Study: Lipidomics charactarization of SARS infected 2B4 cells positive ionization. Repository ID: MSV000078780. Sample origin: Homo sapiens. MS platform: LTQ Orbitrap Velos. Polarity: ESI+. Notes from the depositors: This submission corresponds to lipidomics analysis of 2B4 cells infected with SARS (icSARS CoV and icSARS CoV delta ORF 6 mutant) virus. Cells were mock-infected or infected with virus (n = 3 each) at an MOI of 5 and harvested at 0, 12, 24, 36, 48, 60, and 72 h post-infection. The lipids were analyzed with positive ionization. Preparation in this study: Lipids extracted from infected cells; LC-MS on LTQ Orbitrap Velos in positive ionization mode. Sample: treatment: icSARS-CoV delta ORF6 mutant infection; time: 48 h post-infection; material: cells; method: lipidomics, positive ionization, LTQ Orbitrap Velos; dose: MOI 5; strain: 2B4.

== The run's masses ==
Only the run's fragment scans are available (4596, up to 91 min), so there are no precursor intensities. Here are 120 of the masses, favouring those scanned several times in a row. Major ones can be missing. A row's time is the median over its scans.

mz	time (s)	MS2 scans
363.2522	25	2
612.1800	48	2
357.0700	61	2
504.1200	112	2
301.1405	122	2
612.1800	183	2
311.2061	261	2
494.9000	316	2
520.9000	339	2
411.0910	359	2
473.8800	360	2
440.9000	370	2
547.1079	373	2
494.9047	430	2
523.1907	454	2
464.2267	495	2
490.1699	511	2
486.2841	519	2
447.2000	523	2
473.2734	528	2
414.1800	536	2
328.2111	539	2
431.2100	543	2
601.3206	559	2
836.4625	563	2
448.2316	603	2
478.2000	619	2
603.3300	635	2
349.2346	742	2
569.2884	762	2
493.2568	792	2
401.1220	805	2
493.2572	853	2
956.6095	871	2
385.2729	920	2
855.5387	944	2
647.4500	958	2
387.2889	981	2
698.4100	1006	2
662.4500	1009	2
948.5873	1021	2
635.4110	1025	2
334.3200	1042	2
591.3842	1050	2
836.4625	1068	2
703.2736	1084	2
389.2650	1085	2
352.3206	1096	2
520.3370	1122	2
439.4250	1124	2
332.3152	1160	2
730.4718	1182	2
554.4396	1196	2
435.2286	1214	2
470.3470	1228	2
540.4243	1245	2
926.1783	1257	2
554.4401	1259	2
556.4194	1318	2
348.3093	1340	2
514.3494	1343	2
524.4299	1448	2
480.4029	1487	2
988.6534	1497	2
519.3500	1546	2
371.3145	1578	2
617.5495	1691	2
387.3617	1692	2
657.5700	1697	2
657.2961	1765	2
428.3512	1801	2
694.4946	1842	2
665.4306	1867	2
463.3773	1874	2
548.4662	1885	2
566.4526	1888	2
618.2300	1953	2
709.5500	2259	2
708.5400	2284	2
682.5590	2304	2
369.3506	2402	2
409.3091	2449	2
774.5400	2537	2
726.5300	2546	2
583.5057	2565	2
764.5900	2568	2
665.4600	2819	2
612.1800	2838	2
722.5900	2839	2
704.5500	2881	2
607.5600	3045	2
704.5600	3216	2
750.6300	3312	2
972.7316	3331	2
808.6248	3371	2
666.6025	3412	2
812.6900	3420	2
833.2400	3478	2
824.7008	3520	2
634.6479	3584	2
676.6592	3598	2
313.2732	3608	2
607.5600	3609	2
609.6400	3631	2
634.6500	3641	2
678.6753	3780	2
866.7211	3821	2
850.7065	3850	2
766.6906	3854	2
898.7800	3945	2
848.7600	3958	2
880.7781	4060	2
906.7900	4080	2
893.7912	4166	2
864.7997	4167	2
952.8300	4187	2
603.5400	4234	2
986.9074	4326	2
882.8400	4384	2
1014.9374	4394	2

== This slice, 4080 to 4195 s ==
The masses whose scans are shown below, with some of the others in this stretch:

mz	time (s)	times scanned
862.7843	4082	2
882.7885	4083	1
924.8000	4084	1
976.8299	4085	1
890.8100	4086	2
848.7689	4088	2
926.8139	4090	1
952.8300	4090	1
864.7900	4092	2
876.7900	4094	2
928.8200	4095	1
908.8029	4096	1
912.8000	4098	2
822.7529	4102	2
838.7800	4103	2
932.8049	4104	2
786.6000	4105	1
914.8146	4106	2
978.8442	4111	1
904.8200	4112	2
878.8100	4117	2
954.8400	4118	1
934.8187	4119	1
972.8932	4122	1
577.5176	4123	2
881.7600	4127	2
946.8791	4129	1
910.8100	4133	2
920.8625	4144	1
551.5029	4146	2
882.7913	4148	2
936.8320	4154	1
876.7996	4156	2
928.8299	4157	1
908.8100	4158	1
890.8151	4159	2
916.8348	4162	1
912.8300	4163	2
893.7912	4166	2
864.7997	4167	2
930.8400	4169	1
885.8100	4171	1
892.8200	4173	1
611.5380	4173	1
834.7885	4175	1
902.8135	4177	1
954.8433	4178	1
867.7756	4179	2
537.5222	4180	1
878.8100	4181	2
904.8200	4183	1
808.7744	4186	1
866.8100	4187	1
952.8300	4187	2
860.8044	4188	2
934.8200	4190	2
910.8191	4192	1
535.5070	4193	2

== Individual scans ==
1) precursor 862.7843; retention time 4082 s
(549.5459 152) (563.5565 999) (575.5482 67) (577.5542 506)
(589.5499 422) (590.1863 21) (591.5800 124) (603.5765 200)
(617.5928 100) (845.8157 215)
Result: The ion is C54H104NO6+. A better scan would help confirm this.

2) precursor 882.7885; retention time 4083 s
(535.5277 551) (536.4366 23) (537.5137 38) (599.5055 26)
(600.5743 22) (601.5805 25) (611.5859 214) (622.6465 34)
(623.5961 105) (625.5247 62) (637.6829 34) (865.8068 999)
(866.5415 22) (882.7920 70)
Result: Ion formula probably C57H104NO5+. A better scan would help confirm this. Much of the strong signal is not assigned to this ion.

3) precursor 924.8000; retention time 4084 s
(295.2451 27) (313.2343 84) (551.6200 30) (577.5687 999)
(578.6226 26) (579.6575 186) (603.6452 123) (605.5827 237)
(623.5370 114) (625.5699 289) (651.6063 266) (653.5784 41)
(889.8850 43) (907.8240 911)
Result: Ion formula probably C59H106NO6+.

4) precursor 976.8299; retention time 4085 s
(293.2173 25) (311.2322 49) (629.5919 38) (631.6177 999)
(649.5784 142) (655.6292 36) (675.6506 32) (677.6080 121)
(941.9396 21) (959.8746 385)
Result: Ion formula probably C63H110NO6+.

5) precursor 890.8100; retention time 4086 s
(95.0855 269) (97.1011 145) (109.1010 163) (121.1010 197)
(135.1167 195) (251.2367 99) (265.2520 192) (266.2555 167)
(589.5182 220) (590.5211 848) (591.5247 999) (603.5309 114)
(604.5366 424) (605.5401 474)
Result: Ion formula probably C56H106NO6+. The selected precursor is its M+2 isotope peak.

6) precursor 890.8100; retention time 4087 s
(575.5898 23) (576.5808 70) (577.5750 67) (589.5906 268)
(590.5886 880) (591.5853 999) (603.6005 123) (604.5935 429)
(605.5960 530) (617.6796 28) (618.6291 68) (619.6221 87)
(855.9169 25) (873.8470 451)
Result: Ion formula probably C56H108NO6+. A better scan would help confirm this.

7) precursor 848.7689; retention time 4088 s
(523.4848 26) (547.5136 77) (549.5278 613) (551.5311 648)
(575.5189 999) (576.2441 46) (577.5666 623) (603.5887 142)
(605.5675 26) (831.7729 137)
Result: Ion formula probably C53H102NO6+. A better scan would help confirm this.

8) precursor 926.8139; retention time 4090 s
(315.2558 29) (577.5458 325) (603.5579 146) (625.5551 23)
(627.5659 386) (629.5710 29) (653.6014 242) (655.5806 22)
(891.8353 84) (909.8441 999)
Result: Ion formula probably C59H108NO6+.

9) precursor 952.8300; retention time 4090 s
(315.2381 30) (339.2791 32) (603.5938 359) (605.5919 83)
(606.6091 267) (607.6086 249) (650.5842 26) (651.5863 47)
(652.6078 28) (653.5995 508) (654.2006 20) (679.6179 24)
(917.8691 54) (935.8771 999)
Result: Ion formula probably C61H110NO6+. A better scan would help confirm this.

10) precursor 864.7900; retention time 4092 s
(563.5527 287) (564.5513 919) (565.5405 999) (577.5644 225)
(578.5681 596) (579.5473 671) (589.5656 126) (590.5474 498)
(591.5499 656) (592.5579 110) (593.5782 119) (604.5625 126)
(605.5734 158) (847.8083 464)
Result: Ion formula probably C54H104NO6+. The selected precursor is its M+2 isotope peak.

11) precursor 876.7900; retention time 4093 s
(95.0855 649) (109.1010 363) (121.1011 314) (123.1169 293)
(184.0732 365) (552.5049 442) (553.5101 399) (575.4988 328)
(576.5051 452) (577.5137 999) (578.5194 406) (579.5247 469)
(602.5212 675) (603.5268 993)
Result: By mass alone: 123.1169 C9H15+, 121.1011 C9H13+, 109.1010 C8H13+, 95.0855 C7H11+.

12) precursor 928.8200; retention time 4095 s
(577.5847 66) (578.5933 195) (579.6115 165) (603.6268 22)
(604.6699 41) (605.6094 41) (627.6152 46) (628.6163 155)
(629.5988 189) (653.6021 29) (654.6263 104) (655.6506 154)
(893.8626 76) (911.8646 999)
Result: Ion formula probably C59H108NO6+. The selected precursor is its M+2 isotope peak.

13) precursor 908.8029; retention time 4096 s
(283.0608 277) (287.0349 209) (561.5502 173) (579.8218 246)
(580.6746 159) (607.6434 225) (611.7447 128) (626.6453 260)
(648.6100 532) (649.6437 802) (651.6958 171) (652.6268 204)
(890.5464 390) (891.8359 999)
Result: Ion formula probably C59H106NO5+. A better scan would help confirm this.

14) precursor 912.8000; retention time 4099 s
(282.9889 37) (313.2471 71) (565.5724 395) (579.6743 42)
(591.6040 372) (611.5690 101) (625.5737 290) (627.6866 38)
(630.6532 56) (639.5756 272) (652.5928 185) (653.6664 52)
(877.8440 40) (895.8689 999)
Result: Ion formula probably C58H106NO6+. Confidence 0.88. Class: Glycerolipids.

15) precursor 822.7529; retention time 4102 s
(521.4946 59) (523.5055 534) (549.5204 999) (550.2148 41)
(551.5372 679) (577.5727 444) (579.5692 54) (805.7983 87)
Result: The ion is C51H100NO6+. A better scan would help confirm this.

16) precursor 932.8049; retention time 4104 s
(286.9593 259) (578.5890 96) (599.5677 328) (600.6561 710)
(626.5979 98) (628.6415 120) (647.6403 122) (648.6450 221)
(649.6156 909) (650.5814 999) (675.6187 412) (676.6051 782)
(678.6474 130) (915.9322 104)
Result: Ion formula probably C61H106NO5+. Confidence 0.58.

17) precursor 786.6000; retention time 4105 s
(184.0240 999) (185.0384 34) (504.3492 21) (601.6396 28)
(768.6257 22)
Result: Ion formula probably C44H85NO8P+. Confidence 0.72. Class: Glycerophospholipids.

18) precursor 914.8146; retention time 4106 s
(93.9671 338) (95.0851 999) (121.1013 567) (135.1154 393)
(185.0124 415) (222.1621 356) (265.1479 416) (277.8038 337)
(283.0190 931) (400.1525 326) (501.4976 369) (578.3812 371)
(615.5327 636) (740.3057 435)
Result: The ion is C58H108NO6+.

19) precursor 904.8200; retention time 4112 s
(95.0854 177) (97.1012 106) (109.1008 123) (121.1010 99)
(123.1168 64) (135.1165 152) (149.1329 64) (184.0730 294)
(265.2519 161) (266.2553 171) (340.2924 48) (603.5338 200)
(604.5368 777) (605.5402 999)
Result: Ion formula probably C57H108NO6+. The selected precursor is its M+2 isotope peak.

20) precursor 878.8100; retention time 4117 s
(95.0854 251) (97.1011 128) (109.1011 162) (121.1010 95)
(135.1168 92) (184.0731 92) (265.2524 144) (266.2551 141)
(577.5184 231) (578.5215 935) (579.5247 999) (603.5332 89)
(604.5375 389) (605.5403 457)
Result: By mass alone: 135.1168 C10H15+, 121.1010 C9H13+, 109.1011 C8H13+, 97.1011 C7H13+, 95.0854 C7H11+.

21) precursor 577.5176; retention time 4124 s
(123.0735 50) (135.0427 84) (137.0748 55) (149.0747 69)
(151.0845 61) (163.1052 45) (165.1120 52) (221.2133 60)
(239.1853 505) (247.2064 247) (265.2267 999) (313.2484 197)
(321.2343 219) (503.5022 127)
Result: The ion is C37H69O4+. A better scan would help confirm this. Much of the strong signal is not assigned to this ion.

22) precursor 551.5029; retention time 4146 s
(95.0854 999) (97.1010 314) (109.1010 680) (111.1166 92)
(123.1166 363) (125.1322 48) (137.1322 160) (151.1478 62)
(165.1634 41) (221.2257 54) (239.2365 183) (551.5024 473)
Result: The ion is C35H67O4+. Confidence 1.00. Class: Glycerolipids.

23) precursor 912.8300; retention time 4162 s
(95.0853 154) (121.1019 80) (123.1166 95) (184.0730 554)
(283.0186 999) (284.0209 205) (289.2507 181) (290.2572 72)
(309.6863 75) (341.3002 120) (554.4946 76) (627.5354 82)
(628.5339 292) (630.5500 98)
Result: By mass alone: 123.1166 C9H15+, 95.0853 C7H11+.

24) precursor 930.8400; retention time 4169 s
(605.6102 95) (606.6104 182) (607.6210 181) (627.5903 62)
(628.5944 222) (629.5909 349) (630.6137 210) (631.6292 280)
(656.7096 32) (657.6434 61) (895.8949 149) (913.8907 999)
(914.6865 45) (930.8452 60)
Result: Ion formula probably C59H110NO6+. The selected precursor is its M+2 isotope peak.

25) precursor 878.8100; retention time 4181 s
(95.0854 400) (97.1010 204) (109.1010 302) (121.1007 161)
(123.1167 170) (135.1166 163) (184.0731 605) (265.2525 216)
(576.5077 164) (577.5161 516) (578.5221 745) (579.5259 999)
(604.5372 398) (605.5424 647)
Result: By mass alone: 135.1166 C10H15+, 123.1167 C9H15+, 109.1010 C8H13+, 97.1010 C7H13+, 95.0854 C7H11+.

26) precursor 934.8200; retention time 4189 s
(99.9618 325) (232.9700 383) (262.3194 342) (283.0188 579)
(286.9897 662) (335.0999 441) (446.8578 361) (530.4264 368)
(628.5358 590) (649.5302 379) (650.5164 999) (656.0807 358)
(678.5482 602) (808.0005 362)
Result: Ion formula probably C61H108NO5+. Another ion of the same compound would help confirm this.

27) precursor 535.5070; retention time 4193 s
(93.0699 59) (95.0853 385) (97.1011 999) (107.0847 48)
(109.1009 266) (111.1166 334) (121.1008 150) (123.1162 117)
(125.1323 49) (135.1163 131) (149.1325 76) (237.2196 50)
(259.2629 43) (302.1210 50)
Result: Ion formula probably C35H67O3+. Confidence 0.58.

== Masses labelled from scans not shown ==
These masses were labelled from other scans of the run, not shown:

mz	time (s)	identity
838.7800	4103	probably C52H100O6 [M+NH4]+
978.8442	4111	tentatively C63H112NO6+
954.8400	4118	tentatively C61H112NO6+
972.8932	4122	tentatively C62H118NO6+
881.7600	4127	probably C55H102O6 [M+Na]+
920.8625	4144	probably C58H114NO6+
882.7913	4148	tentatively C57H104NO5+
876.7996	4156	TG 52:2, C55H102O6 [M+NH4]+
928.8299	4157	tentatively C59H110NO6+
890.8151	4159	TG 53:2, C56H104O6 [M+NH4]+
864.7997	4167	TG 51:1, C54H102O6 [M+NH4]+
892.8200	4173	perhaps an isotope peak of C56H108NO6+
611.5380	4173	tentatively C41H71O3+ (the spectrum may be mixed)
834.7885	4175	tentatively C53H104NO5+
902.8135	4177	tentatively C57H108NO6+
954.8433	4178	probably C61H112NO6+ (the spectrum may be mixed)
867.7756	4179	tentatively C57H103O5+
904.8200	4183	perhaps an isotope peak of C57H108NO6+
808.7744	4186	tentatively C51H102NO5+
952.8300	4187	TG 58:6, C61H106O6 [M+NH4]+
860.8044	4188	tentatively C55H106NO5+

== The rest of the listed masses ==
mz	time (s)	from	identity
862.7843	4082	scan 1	probably C54H104NO6+
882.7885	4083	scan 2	tentatively C57H104NO5+ (the spectrum may be mixed)
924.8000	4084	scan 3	tentatively C59H106NO6+
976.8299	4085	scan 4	tentatively C63H110NO6+
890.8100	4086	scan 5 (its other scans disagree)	perhaps an isotope peak of C56H106NO6+
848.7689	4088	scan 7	tentatively C53H102NO6+
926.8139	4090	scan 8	tentatively C59H108NO6+
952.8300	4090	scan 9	tentatively C61H110NO6+
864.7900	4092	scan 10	perhaps an isotope peak of C54H104NO6+
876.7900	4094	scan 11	not assigned
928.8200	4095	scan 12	perhaps an isotope peak of C59H108NO6+
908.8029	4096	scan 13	tentatively C59H106NO5+
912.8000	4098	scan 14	tentatively C58H106NO6+
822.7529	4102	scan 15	probably C51H100NO6+
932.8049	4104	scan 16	tentatively C61H106NO5+
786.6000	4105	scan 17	tentatively C44H85NO8P+
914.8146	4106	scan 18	probably C58H108NO6+
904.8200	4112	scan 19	perhaps an isotope peak of C57H108NO6+
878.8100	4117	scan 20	not assigned
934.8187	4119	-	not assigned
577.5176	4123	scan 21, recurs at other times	probably C37H69O4+ (the spectrum may be mixed) (perhaps background, or a peak's tail)
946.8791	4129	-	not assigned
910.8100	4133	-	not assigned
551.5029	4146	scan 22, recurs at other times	C35H67O4+ (perhaps background, or a peak's tail)
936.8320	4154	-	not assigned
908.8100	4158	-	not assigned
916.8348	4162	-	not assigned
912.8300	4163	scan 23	not assigned
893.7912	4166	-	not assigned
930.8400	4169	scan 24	perhaps an isotope peak of C59H110NO6+
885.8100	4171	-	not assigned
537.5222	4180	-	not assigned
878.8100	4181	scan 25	not assigned
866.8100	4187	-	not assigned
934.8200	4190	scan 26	tentatively C61H108NO5+
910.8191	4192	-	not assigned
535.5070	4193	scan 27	tentatively C35H67O3+